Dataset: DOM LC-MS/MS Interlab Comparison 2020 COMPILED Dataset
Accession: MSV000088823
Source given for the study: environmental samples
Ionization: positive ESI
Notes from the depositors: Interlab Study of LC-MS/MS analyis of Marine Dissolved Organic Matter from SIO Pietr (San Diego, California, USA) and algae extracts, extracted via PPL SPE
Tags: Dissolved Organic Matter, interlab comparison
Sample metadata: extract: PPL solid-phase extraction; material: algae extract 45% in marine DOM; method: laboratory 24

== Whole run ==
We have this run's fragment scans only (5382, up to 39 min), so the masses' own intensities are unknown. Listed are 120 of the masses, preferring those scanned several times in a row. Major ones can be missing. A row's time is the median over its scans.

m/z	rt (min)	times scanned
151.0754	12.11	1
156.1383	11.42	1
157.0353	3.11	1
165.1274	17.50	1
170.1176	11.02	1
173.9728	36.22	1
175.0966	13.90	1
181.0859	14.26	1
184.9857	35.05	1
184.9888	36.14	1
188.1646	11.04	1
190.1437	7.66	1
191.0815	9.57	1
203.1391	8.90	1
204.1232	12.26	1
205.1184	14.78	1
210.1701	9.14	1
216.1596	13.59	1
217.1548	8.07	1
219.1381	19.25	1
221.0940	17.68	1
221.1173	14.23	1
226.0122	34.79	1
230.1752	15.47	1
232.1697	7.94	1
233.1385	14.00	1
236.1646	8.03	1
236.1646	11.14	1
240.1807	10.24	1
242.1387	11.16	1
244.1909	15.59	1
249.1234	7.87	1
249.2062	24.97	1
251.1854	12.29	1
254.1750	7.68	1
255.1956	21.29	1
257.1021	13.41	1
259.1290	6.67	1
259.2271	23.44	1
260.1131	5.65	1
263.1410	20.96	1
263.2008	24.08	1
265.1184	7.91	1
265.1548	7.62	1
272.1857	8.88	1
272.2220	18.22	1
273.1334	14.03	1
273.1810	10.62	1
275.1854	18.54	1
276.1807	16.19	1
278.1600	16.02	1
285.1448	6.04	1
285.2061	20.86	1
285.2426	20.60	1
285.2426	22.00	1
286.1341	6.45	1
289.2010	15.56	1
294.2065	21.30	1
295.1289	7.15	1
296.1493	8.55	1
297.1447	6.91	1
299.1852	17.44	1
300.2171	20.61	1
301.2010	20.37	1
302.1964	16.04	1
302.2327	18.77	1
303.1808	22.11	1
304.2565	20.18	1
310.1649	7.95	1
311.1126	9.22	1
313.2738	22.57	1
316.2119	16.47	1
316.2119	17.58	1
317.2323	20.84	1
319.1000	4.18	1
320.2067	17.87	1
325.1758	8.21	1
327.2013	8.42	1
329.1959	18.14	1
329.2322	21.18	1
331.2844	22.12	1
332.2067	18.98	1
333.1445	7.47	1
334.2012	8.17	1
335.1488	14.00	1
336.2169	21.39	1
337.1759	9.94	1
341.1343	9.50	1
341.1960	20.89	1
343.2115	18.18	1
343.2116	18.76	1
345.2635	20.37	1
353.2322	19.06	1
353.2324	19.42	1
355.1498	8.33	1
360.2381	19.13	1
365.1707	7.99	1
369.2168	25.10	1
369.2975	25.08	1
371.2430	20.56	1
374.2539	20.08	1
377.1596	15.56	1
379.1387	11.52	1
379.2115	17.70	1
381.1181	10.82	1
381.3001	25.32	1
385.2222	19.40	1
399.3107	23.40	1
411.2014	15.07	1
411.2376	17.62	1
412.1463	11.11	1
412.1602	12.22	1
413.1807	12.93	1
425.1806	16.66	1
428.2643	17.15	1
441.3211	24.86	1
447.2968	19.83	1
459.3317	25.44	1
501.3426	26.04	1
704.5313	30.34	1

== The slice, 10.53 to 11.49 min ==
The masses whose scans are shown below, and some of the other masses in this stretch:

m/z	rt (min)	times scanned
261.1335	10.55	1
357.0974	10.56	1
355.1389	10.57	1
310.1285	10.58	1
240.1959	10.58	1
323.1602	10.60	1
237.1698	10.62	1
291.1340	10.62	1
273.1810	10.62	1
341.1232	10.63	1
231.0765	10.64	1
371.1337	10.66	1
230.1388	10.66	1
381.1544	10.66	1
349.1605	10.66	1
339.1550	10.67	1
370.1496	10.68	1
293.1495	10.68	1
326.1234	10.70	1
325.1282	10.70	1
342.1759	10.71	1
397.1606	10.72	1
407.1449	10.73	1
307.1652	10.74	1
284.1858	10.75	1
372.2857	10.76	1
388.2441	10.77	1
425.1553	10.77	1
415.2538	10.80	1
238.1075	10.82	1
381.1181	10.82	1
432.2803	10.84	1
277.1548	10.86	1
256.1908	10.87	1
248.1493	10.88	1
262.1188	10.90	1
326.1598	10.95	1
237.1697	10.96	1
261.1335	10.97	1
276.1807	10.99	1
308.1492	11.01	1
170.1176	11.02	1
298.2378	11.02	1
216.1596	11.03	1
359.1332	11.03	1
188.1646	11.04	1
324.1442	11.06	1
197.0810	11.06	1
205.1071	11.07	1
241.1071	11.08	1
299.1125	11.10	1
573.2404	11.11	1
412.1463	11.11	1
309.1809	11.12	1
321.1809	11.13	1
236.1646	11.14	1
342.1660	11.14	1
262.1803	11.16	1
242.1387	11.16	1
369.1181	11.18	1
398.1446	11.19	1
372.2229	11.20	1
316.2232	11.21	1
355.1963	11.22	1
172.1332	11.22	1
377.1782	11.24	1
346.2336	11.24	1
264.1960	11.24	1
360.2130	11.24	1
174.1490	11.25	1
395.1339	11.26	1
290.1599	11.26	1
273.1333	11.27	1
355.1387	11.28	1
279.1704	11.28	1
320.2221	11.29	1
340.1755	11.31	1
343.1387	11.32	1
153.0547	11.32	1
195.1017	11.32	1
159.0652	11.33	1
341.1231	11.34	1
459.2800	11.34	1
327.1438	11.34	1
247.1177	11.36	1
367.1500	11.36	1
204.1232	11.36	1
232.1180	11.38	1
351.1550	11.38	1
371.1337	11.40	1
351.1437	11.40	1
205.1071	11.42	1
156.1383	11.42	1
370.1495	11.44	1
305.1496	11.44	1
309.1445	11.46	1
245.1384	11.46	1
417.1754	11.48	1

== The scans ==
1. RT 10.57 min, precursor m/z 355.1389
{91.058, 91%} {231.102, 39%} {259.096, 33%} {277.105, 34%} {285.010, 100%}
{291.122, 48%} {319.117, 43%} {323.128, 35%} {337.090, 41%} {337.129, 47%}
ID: C17H23O8+; most likely C17H22O8 as [M+H]+. No structure assigned. Estimated probability 0.93.
Assigned peaks:
m/z 231.102 C14H15O3+
m/z 259.096 C15H15O4+
m/z 337.129 C17H21O7+ (loss of H2O)

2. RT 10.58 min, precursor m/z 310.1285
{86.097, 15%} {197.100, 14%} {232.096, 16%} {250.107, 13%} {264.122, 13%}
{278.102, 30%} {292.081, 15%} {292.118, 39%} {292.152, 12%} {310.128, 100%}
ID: C15H20NO6+; most likely C15H19NO6 as [M+H]+. No structure assigned. Estimated probability 0.83.
Assigned peaks:
m/z 86.097 C5H12N+
m/z 232.096 C13H14NO3+ (loss of C2H6O3)
m/z 250.107 C13H16NO4+ (loss of C2H4O2)
m/z 278.102 C14H16NO5+ (loss of CH4O)
m/z 292.118 C15H18NO5+ (loss of H2O)
m/z 310.128 precursor

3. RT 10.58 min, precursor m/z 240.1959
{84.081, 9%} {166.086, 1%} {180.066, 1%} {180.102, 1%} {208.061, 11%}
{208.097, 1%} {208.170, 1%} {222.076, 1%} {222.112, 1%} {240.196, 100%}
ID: Composition C14H26NO2+; not identified further. Another ion of the same compound would help confirm this.

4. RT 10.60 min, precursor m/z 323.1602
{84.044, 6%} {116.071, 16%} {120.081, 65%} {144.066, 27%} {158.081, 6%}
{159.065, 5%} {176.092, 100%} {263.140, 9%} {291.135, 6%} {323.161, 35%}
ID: [M+H]+ of C16H22N2O5; probably COC(=O)CCC(NC(=O)C(N)Cc1ccccc1)C(=O)OC or a near isomer. Estimated probability 0.72.
Assigned peaks:
m/z 84.044 C4H6NO+
m/z 116.071 C5H10NO2+
m/z 120.081 C8H10N+
m/z 144.066 C6H10NO3+
m/z 158.081 C7H12NO3+
m/z 159.065 C7H11O4+
m/z 176.092 C7H14NO4+
m/z 263.140 C14H19N2O3+ (loss of C2H4O2)
m/z 291.135 C15H19N2O4+ (loss of CH4O)
m/z 323.161 precursor

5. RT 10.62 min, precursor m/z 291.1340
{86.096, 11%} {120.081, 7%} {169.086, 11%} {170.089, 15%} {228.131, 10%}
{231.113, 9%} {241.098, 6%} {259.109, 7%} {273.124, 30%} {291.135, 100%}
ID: C15H19N2O4+; most likely C15H18N2O4 as [M+H]+. No structure assigned. Estimated probability 0.83.
Assigned peaks:
m/z 86.096 C5H12N+
m/z 120.081 C8H10N+
m/z 169.086 C9H13O3+
m/z 231.113 C13H15N2O2+ (loss of C2H4O2)
m/z 241.098 C14H13N2O2+
m/z 259.109 C14H15N2O3+ (loss of CH4O)
m/z 273.124 C15H17N2O3+ (loss of H2O)
m/z 291.135 precursor

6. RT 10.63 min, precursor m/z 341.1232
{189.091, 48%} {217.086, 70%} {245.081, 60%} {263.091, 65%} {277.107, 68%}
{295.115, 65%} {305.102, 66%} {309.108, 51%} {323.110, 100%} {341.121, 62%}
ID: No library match. No confident formula. Mass differences fit 2 H2O to 305.102, CH2O2 + H2O to 277.107.

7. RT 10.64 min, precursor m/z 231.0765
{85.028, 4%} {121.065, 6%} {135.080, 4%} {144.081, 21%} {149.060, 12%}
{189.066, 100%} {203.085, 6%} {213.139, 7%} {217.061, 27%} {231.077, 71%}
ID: C12H11N2O3+; most likely C12H10N2O3 as [M+H]+. No structure assigned. Estimated probability 0.85.
Assigned peaks:
m/z 85.028 C4H5O2+
m/z 121.065 C8H9O+
m/z 135.080 C9H11O+ (loss of C3N2O2)
m/z 144.081 C10H10N+ (loss of C2HNO3)
m/z 149.060 C9H9O2+ (loss of C3H2N2O)
m/z 189.066 C10H9N2O2+ (loss of C2H2O)
m/z 217.061 C11H9N2O3+ (loss of CH2)
m/z 231.077 precursor

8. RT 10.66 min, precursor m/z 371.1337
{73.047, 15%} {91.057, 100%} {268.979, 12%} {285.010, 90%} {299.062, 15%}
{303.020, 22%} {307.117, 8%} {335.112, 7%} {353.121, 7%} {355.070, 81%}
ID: Likely siloxane background ion. Estimated probability 0.95.

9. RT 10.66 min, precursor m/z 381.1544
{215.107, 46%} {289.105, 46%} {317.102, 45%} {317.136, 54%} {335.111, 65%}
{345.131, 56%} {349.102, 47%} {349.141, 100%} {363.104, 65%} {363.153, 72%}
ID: C19H25O8+; most likely C19H24O8 as [M+H]+. No structure assigned. Estimated probability 0.91.
Assigned peaks:
m/z 215.107 C14H15O2+
m/z 317.102 C17H17O6+

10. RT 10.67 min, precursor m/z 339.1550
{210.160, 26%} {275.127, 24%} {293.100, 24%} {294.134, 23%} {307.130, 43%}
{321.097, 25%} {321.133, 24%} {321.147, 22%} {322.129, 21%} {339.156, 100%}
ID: Composition C16H23N2O6+; not identified further. Another ion of the same compound would help confirm this. Estimated probability 0.95.
Assigned peaks:
m/z 294.134 C15H20NO5+ (loss of CH3NO)
m/z 322.129 C16H20NO6+ (loss of NH3)
m/z 339.156 precursor

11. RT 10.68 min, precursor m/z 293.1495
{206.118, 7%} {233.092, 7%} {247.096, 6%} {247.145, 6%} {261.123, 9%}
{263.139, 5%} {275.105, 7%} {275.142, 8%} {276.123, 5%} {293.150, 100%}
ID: Ion formula probably C15H21N2O4+. Estimated probability 0.79.
Assigned peaks:
m/z 206.118 C12H16NO2+ (loss of C3H5NO2)
m/z 233.092 C12H13N2O3+ (loss of C3H8O)
m/z 247.096 C14H15O4+ (loss of CH6N2)
m/z 261.123 C14H17N2O3+ (loss of CH4O)
m/z 263.139 C14H19N2O3+ (loss of CH2O)
m/z 276.123 C15H18NO4+ (loss of NH3)
m/z 293.150 precursor

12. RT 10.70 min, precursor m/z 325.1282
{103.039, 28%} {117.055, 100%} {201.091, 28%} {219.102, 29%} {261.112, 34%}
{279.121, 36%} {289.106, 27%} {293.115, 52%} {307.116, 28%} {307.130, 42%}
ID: C16H21O7+; most likely C16H20O7 as [M+H]+. No structure assigned. Estimated probability 0.85.
Assigned peaks:
m/z 103.039 C4H7O3+
m/z 117.055 C5H9O3+
m/z 201.091 C13H13O2+
m/z 219.102 C13H15O3+
m/z 261.112 C15H17O4+ (loss of CH2O2 + H2O)

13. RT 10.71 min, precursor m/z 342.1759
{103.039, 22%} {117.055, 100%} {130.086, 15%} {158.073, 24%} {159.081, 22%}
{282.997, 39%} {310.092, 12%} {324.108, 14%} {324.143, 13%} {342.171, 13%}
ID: Tentatively COC(=O)COCCOCCOCCOCCOCC(=O)O (C13H24O9, [M+NH4]+). A better scan would help confirm this. Estimated probability 0.54.
Assigned peaks:
m/z 103.039 C4H7O3+
m/z 117.055 C5H9O3+
m/z 158.073 C11H10O+•
m/z 159.081 C11H11O+
Structure candidates for C13H24O9 [M+NH4]+, most likely first:
COC(=O)COCCOCCOCCOCCOCC(=O)O, p=54%
not listed, p=46%

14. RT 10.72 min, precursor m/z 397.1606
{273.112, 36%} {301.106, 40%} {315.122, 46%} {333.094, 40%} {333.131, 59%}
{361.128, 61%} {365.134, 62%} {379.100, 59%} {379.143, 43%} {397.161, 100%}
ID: Likely calcium adduct ion: CaC12H32NO9Na+. Estimated probability 0.69.

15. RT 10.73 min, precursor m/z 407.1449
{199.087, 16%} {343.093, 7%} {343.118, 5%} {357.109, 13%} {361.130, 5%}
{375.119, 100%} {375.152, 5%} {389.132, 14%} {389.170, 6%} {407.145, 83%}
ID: Ion formula probably C19H23N2O8+. Another ion of the same compound would help confirm this. Estimated probability 0.70.
Assigned peaks:
m/z 199.087 C12H11N2O+
m/z 343.093 C17H15N2O6+
m/z 357.109 C18H17N2O6+
m/z 375.119 C18H19N2O7+ (loss of CH4O)
m/z 407.145 precursor

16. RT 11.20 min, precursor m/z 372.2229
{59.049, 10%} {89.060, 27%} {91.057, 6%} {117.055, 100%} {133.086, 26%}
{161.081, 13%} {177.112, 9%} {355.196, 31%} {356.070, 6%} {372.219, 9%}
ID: Likely COC(=O)COCCOCCOCCOCCOCCOCCO (C15H30O9, [M+NH4]+). Estimated probability 0.72.
Assigned peaks:
m/z 59.049 C3H7O+
m/z 89.060 C4H9O2+
m/z 117.055 C5H9O3+
m/z 133.086 C6H13O3+
m/z 161.081 C7H13O4+
m/z 177.112 C8H17O4+
m/z 355.196 C15H31O9+ (loss of NH3)
Structure candidates for C15H30O9 [M+NH4]+, most likely first:
COC(=O)COCCOCCOCCOCCOCCOCCO, p=72%
O=C(O)CCOCCOCCOCCOCCOCCOCCO, p=5%
not listed, p=23%

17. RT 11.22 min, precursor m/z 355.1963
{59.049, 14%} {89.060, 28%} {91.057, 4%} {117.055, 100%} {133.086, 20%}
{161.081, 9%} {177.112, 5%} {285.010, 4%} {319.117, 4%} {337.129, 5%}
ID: Appears at about the same time as scan 16, and the two masses fit one molecule, C15H30O9, as [M+NH4]+ there and [M+H]+ here. [M+H]+ of C15H30O9; a weak lead is COC(=O)COCCOCCOCCOCCOCCOCCO or something close to it. Estimated probability 0.51.
Assigned peaks:
m/z 59.049 C3H7O+
m/z 89.060 C4H9O2+
m/z 117.055 C5H9O3+
m/z 133.086 C6H13O3+
m/z 161.081 C7H13O4+
m/z 177.112 C8H17O4+
Structure candidates for C15H30O9 [M+H]+, most likely first:
COC(=O)COCCOCCOCCOCCOCCOCCO, p=27%
not listed, p=73%

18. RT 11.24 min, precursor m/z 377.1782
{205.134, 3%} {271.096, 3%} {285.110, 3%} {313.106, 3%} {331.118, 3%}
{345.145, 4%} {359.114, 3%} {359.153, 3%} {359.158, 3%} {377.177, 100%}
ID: Appears at about the same time as scan 16, and the two masses fit one molecule, C15H30O9, as [M+NH4]+ there and [M+Na]+ here. That would make the ion C15H30NaO9+.

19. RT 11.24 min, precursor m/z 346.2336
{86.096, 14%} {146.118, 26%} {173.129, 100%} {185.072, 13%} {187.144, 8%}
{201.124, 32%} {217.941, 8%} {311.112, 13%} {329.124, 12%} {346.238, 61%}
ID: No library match. Candidate ion formulas, none certain: C16H32N3O5+, score 0.42. Low-mass fragments fit 173.129 C8H17N2O2+, 146.118 C7H16NO2+, 86.096 C5H12N+.

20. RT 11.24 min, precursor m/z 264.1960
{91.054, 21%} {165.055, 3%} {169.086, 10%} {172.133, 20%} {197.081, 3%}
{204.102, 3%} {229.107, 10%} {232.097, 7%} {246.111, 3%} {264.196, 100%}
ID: C16H26NO2+; most likely C16H26NO2 as [M]+. No structure assigned. Estimated probability 0.87.
Assigned peaks:
m/z 91.054 C7H7+
m/z 172.133 C9H18NO2+ (loss of C7H8)
m/z 264.196 precursor
Structure candidates for C16H26NO2 [M]+, most likely first:
COC(=O)CCCCC[N+](C)(C)Cc1ccccc1 (in silico), p=7%
C[N+](C)(CCCCCCC(=O)O)Cc1ccccc1 (in silico), p=3%
not listed, p=90%

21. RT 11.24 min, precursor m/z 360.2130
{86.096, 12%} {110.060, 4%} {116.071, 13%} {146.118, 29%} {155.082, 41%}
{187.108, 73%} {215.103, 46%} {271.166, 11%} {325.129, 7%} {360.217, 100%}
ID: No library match. Candidate ion formulas, none certain: C16H30N3O6+, score 0.89. Top candidate: [M+H]+ of C16H29N3O6. If C16H30N3O6+: assigned ions: 271.166 C13H23N2O4+, 215.103 C9H15N2O4+, 187.108 C8H15N2O3+, 155.082 C7H11N2O2+, 146.118 C7H16NO2+, 116.071 C5H10NO2+, 110.060 C6H8NO+, 86.096 C5H12N+.

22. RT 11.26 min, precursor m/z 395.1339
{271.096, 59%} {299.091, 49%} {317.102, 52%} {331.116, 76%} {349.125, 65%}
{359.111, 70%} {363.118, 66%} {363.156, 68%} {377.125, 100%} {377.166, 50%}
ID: C19H23O9+; most likely C19H22O9 as [M+H]+. No structure assigned.

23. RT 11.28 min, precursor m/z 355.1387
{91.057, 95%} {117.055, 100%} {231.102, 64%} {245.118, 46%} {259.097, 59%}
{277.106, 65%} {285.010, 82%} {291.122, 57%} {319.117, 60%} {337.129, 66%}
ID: C17H23O8+; most likely C17H22O8 as [M+H]+. No structure assigned. Estimated probability 0.96.
Assigned peaks:
m/z 117.055 C5H9O3+
m/z 231.102 C14H15O3+
m/z 245.118 C15H17O3+
m/z 259.097 C15H15O4+
m/z 291.122 C16H19O5+ (loss of CH2O2 + H2O)
m/z 337.129 C17H21O7+ (loss of H2O)

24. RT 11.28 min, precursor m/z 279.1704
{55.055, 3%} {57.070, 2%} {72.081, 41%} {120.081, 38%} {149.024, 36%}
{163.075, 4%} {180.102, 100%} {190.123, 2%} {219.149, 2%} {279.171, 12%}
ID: [M+H]+ of C15H22N2O3; a weak lead is COC(=O)C(Cc1ccccc1)NC(=O)C(N)C(C)C or something close to it. Estimated probability 0.56. Likely class: Carboxylic acids and derivatives.
Assigned peaks:
m/z 72.081 C4H10N+
m/z 120.081 C8H10N+
m/z 149.024 C8H5O3+
m/z 180.102 C10H14NO2+ (loss of C5H9NO)
m/z 279.171 precursor

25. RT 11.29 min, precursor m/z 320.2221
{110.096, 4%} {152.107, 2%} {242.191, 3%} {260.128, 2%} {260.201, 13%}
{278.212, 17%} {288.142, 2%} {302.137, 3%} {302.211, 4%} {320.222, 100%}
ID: Composition C19H30NO3+; not identified further. Estimated probability 1.00.
Assigned peaks:
m/z 110.096 C7H12N+
m/z 152.107 C9H14NO+
m/z 242.191 C17H24N+ (loss of C2H6O3)
m/z 260.201 C17H26NO+ (loss of C2H4O2)
m/z 278.212 C17H28NO2+ (loss of C2H2O)
m/z 302.211 C19H28NO2+ (loss of H2O)
m/z 320.222 precursor

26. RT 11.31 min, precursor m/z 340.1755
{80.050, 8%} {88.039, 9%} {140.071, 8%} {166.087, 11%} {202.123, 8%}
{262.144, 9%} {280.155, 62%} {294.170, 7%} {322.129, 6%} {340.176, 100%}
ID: C17H26NO6+; most likely C17H25NO6 as [M+H]+. No structure assigned. Estimated probability 0.87.
Assigned peaks:
m/z 80.050 C5H6N+
m/z 88.039 C3H6NO2+
m/z 140.071 C7H10NO2+
m/z 166.087 C9H12NO2+
m/z 202.123 C13H16NO+
m/z 262.144 C15H20NO3+ (loss of C2H6O3)
m/z 280.155 C15H22NO4+ (loss of C2H4O2)
m/z 294.170 C16H24NO4+ (loss of CH2O2)
m/z 340.176 precursor

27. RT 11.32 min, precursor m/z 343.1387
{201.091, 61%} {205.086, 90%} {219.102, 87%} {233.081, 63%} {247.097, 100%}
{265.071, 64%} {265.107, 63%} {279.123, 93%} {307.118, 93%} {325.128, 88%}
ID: C16H23O8+; most likely C16H22O8 as [M+H]+. No structure assigned. Estimated probability 0.96.
Assigned peaks:
m/z 201.091 C13H13O2+
m/z 205.086 C12H13O3+
m/z 219.102 C13H15O3+
m/z 233.081 C13H13O4+
m/z 247.097 C14H15O4+
m/z 265.071 C13H13O6+
m/z 265.107 C14H17O5+ (loss of C2H6O3)
m/z 279.123 C15H19O5+ (loss of CH2O2 + H2O)
m/z 307.118 C16H19O6+ (loss of 2 H2O)
m/z 325.128 C16H21O7+ (loss of H2O)

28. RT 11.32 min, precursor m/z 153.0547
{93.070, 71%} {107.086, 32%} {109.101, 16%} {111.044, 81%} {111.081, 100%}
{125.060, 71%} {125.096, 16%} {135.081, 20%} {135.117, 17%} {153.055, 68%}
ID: Composition C8H9O3+; not identified further. Estimated probability 1.00.
Assigned peaks:
m/z 111.044 C6H7O2+ (loss of C2H2O)
m/z 125.060 C7H9O2+ (loss of CO)
m/z 153.055 precursor

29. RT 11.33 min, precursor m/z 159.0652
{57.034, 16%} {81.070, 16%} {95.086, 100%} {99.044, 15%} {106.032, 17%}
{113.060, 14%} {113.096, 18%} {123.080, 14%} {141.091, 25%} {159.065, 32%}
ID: C7H11O4+; most likely C7H10O4 as [M+H]+. No structure assigned.

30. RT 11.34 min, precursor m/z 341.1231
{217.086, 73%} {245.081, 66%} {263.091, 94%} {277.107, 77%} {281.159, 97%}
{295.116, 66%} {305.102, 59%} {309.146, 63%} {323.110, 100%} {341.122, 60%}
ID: C16H21O8+; most likely C16H20O8 as [M+H]+. No structure assigned. Estimated probability 0.93.
Assigned peaks:
m/z 217.086 C13H13O3+
m/z 245.081 C14H13O4+
m/z 263.091 C14H15O5+ (loss of C2H6O3)
m/z 277.107 C15H17O5+ (loss of CH2O2 + H2O)
m/z 305.102 C16H17O6+ (loss of 2 H2O)
m/z 341.122 precursor

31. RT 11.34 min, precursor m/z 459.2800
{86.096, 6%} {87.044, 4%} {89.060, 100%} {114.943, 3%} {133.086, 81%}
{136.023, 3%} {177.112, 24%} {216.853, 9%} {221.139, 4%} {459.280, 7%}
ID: Likely decaethylene glycol, OCCOCCOCCOCCOCCOCCOCCOCCOCCOCCO (C20H42O11, [M+H]+). Estimated probability 0.90.
Assigned peaks:
m/z 87.044 C4H7O2+
m/z 89.060 C4H9O2+
m/z 133.086 C6H13O3+
m/z 177.112 C8H17O4+
m/z 221.139 C10H21O5+
m/z 459.280 precursor
Structure candidates for C20H42O11 [M+H]+, most likely first:
decaethylene glycol, OCCOCCOCCOCCOCCOCCOCCOCCOCCOCCO, p=90%
not listed, p=10%

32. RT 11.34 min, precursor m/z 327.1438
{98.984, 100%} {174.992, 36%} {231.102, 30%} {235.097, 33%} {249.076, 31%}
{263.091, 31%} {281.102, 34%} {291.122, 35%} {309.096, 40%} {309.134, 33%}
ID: C16H23O7+; most likely C16H22O7 as [M+H]+. No structure assigned. Estimated probability 0.71.
Assigned peaks:
m/z 231.102 C14H15O3+
m/z 235.097 C13H15O4+ (loss of C3H8O3)
m/z 249.076 C13H13O5+
m/z 263.091 C14H15O5+
m/z 281.102 C14H17O6+ (loss of C2H6O)
m/z 291.122 C16H19O5+ (loss of 2 H2O)
m/z 309.134 C16H21O6+ (loss of H2O)

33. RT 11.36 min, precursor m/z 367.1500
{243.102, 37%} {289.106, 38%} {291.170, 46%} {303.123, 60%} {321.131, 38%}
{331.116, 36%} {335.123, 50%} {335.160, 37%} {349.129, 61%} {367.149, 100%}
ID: Ion formula probably C17H23N2O7+. Another ion of the same compound would help confirm this. Estimated probability 0.54.
Assigned peaks:
m/z 243.102 C15H15O3+
m/z 335.123 C16H19N2O6+ (loss of CH4O)
m/z 367.149 precursor

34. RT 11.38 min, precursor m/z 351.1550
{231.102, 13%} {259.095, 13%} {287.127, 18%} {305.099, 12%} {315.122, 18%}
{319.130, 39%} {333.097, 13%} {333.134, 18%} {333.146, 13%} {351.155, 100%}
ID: Ion formula probably C17H23N2O6+. This spectrum alone may not be enough to confirm it.

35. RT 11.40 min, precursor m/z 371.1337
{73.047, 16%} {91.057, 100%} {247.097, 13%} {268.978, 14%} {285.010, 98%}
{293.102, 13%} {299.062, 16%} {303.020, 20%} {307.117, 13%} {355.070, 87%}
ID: Likely siloxane background ion. Estimated probability 0.95.

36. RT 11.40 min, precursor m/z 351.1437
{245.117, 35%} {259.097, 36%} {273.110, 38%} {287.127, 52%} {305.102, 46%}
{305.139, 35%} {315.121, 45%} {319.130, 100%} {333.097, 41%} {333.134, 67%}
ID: C18H23O7+; most likely C18H22O7 as [M+H]+. No structure assigned. Estimated probability 0.95.
Assigned peaks:
m/z 245.117 C15H17O3+
m/z 259.097 C15H15O4+ (loss of C3H8O3)
m/z 287.127 C17H19O4+ (loss of CH2O2 + H2O)
m/z 305.102 C16H17O6+ (loss of C2H6O)
m/z 305.139 C17H21O5+ (loss of CH2O2)
m/z 333.134 C18H21O6+ (loss of H2O)

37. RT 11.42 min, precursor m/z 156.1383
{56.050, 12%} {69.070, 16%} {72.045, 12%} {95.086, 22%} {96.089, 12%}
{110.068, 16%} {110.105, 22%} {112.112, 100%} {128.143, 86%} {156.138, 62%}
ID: C9H18NO+; most likely C9H17NO as [M+H]+. No structure assigned. Estimated probability 0.70.
Assigned peaks:
m/z 56.050 C3H6N+
m/z 69.070 C5H9+ (loss of C4H9NO)
m/z 72.045 C3H6NO+ (loss of C6H12)
m/z 95.086 C7H11+ (loss of C2H7NO)
m/z 112.112 C7H14N+ (loss of C2H4O)
m/z 128.143 C8H18N+ (loss of CO)
m/z 156.138 precursor

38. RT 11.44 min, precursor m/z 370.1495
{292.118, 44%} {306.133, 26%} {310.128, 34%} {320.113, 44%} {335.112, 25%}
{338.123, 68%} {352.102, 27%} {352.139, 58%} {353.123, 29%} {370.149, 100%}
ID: Composition C17H24NO8+; not identified further. Estimated probability 0.99.
Assigned peaks:
m/z 292.118 C15H18NO5+ (loss of C2H6O3)
m/z 320.113 C16H18NO6+
m/z 335.112 C17H19O7+ (loss of H2O + NH3)
m/z 352.139 C17H22NO7+ (loss of H2O)
m/z 353.123 C17H21O8+ (loss of NH3)
m/z 370.149 precursor

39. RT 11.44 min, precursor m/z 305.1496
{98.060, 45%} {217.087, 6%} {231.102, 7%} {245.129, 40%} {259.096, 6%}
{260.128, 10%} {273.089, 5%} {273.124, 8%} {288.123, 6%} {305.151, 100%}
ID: Composition C16H21N2O4+; not identified further. Estimated probability 0.98.
Assigned peaks:
m/z 98.060 C5H8NO+
m/z 217.087 C13H13O3+ (loss of C3H8N2O)
m/z 231.102 C14H15O3+ (loss of C2H6N2O)
m/z 245.129 C14H17N2O2+ (loss of C2H4O2)
m/z 259.096 C15H15O4+ (loss of CH6N2)
m/z 260.128 C15H18NO3+ (loss of CH3NO)
m/z 273.124 C15H17N2O3+ (loss of CH4O)
m/z 288.123 C16H18NO4+ (loss of NH3)
m/z 305.151 precursor

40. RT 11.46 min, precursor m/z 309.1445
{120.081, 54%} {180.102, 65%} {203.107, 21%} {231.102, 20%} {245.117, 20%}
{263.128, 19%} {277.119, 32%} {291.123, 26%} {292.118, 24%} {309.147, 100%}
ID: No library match. No confident formula. Mass differences fit NH3 to 292.118, CH4O to 277.119, C5H7NO3 to 180.102. Low-mass fragments fit 120.081 C8H10N+. Often a marker: 120.081 (phenylalanine immonium); isomers are possible.

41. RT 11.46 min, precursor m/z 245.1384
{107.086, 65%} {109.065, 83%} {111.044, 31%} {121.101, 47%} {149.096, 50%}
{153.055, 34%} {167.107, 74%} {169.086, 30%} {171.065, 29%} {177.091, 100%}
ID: C12H21O5+; most likely C12H20O5 as [M+H]+. No structure assigned. Estimated probability 0.94.
Assigned peaks:
m/z 107.086 C8H11+
m/z 109.065 C7H9O+
m/z 111.044 C6H7O2+
m/z 121.101 C9H13+
m/z 149.096 C10H13O+
m/z 167.107 C10H15O2+ (loss of C2H6O3)
m/z 169.086 C9H13O3+ (loss of C3H8O2)
m/z 171.065 C8H11O4+ (loss of C4H10O)
m/z 177.091 C11H13O2+

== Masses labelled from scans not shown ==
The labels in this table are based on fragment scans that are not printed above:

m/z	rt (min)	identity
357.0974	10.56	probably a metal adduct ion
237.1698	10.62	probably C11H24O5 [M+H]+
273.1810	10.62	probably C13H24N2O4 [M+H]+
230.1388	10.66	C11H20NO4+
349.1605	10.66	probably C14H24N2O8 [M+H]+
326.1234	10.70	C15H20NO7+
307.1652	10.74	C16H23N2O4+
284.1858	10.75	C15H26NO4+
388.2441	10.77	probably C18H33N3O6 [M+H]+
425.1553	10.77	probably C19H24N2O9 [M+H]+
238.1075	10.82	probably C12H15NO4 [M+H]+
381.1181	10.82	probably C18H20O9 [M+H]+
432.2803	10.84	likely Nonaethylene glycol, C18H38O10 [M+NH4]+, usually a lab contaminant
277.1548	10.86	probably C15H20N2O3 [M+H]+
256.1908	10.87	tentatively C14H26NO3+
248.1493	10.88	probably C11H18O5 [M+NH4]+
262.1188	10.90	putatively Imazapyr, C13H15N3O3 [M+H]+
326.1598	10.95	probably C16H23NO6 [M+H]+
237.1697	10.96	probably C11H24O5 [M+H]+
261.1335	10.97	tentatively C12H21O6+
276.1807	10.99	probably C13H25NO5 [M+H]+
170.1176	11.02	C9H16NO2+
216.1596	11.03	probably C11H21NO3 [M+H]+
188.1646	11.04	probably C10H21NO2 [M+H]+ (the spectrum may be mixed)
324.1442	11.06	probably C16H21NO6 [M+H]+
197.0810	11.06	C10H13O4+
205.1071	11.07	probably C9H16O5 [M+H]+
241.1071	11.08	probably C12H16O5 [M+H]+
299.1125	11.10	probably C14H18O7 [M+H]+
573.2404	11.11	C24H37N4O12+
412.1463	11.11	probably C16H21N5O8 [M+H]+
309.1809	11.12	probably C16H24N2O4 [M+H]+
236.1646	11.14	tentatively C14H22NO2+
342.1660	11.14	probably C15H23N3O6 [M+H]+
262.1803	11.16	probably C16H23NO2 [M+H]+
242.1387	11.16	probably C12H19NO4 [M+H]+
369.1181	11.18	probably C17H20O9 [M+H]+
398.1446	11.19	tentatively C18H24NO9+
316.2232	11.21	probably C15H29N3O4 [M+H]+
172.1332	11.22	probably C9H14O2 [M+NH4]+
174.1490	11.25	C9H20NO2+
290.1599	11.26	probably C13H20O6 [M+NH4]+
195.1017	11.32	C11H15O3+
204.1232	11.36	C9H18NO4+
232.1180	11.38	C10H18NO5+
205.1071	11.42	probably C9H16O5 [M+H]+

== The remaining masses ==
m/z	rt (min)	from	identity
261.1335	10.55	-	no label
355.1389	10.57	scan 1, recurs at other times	probably C17H22O8 [M+H]+ (perhaps background, or a peak's tail)
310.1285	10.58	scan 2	probably C15H19NO6 [M+H]+
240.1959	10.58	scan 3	probably C14H26NO2+
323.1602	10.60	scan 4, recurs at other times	likely COC(=O)CCC(NC(=O)C(N)Cc1ccccc1)C(=O)OC or an isomer, C16H22N2O5 [M+H]+ (perhaps background, or a peak's tail)
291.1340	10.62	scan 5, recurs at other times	probably C15H18N2O4 [M+H]+ (perhaps background, or a peak's tail)
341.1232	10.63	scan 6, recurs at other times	no label (perhaps background, or a peak's tail)
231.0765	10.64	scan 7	probably C12H10N2O3 [M+H]+
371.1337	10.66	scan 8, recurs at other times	probably a siloxane background ion (perhaps background, or a peak's tail)
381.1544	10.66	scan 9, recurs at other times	probably C19H24O8 [M+H]+ (perhaps background, or a peak's tail)
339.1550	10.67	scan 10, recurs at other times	probably C16H23N2O6+ (perhaps background, or a peak's tail)
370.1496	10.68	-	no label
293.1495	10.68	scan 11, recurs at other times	tentatively C15H21N2O4+ (perhaps background, or a peak's tail)
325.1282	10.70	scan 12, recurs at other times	probably C16H20O7 [M+H]+ (perhaps background, or a peak's tail)
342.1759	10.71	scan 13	tentatively COC(=O)COCCOCCOCCOCCOCC(=O)O, C13H24O9 [M+NH4]+, usually a lab contaminant
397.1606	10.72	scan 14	probably a calcium adduct ion
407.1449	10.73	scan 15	tentatively C19H23N2O8+
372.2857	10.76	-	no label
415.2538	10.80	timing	probably [M+H]+ of the molecule that gives 432.2803 (likely Nonaethylene glycol), usually a lab contaminant
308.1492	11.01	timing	probably [M+H-H2O]+ of the molecule that gives 326.1598 (C16H23NO6)
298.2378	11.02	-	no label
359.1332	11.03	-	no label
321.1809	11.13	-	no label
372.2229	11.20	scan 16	likely COC(=O)COCCOCCOCCOCCOCCOCCO, C15H30O9 [M+NH4]+, usually a lab contaminant
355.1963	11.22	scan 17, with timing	probably [M+H]+ of the molecule that gives 372.2229 (likely COC(=O)COCCOCCOCCOCCOCCOCCO), usually a lab contaminant
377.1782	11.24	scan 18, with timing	probably [M+Na]+ of the molecule that gives 372.2229 (likely COC(=O)COCCOCCOCCOCCOCCOCCO), usually a lab contaminant
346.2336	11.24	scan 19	no label
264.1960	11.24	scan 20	probably C16H26NO2 [M]+
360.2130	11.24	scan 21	no label
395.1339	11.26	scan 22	probably C19H22O9 [M+H]+
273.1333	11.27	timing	probably [M+H]+ of the molecule that gives 290.1599 (C13H20O6)
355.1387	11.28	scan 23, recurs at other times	probably C17H22O8 [M+H]+ (perhaps background, or a peak's tail)
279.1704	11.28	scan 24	tentatively COC(=O)C(Cc1ccccc1)NC(=O)C(N)C(C)C or an isomer, C15H22N2O3 [M+H]+
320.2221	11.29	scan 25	C19H30NO3+
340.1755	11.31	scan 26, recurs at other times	probably C17H25NO6 [M+H]+ (perhaps background, or a peak's tail)
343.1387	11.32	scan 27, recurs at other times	probably C16H22O8 [M+H]+ (perhaps background, or a peak's tail)
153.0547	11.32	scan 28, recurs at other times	C8H9O3+ (perhaps background, or a peak's tail)
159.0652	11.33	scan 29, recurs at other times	probably C7H10O4 [M+H]+ (perhaps background, or a peak's tail)
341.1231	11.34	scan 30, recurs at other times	probably C16H20O8 [M+H]+ (perhaps background, or a peak's tail)
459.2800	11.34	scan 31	likely decaethylene glycol, C20H42O11 [M+H]+, usually a lab contaminant
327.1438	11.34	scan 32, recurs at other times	probably C16H22O7 [M+H]+ (perhaps background, or a peak's tail)
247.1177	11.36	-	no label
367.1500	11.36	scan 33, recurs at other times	tentatively C17H23N2O7+ (perhaps background, or a peak's tail)
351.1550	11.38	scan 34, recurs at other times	tentatively C17H23N2O6+ (perhaps background, or a peak's tail)
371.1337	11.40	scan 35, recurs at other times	probably a siloxane background ion (perhaps background, or a peak's tail)
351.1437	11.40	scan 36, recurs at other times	probably C18H22O7 [M+H]+ (perhaps background, or a peak's tail)
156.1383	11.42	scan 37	probably C9H17NO [M+H]+
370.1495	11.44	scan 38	C17H24NO8+
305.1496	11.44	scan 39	C16H21N2O4+
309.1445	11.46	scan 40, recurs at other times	no label (perhaps background, or a peak's tail)
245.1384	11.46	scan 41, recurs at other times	probably C12H20O5 [M+H]+ (perhaps background, or a peak's tail)
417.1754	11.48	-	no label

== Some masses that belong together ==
- At 10.84 min, 2 masses probably come from one molecule, likely Nonaethylene glycol (C18H38O10), usually a lab contaminant: 432.2803 [M+NH4]+ and 415.2538 [M+H]+.
- At 10.95 min, 2 masses probably come from one molecule, C16H23NO6: 326.1598 [M+H]+ and 308.1492 [M+H-H2O]+.
- At 11.20 min, 3 masses probably come from one molecule, likely COC(=O)COCCOCCOCCOCCOCCOCCO (C15H30O9), usually a lab contaminant: 372.2229 [M+NH4]+, 355.1963 [M+H]+ and 377.1782 [M+Na]+.
- At 11.26 min, 2 masses probably come from one molecule, C13H20O6: 290.1599 [M+NH4]+ and 273.1333 [M+H]+.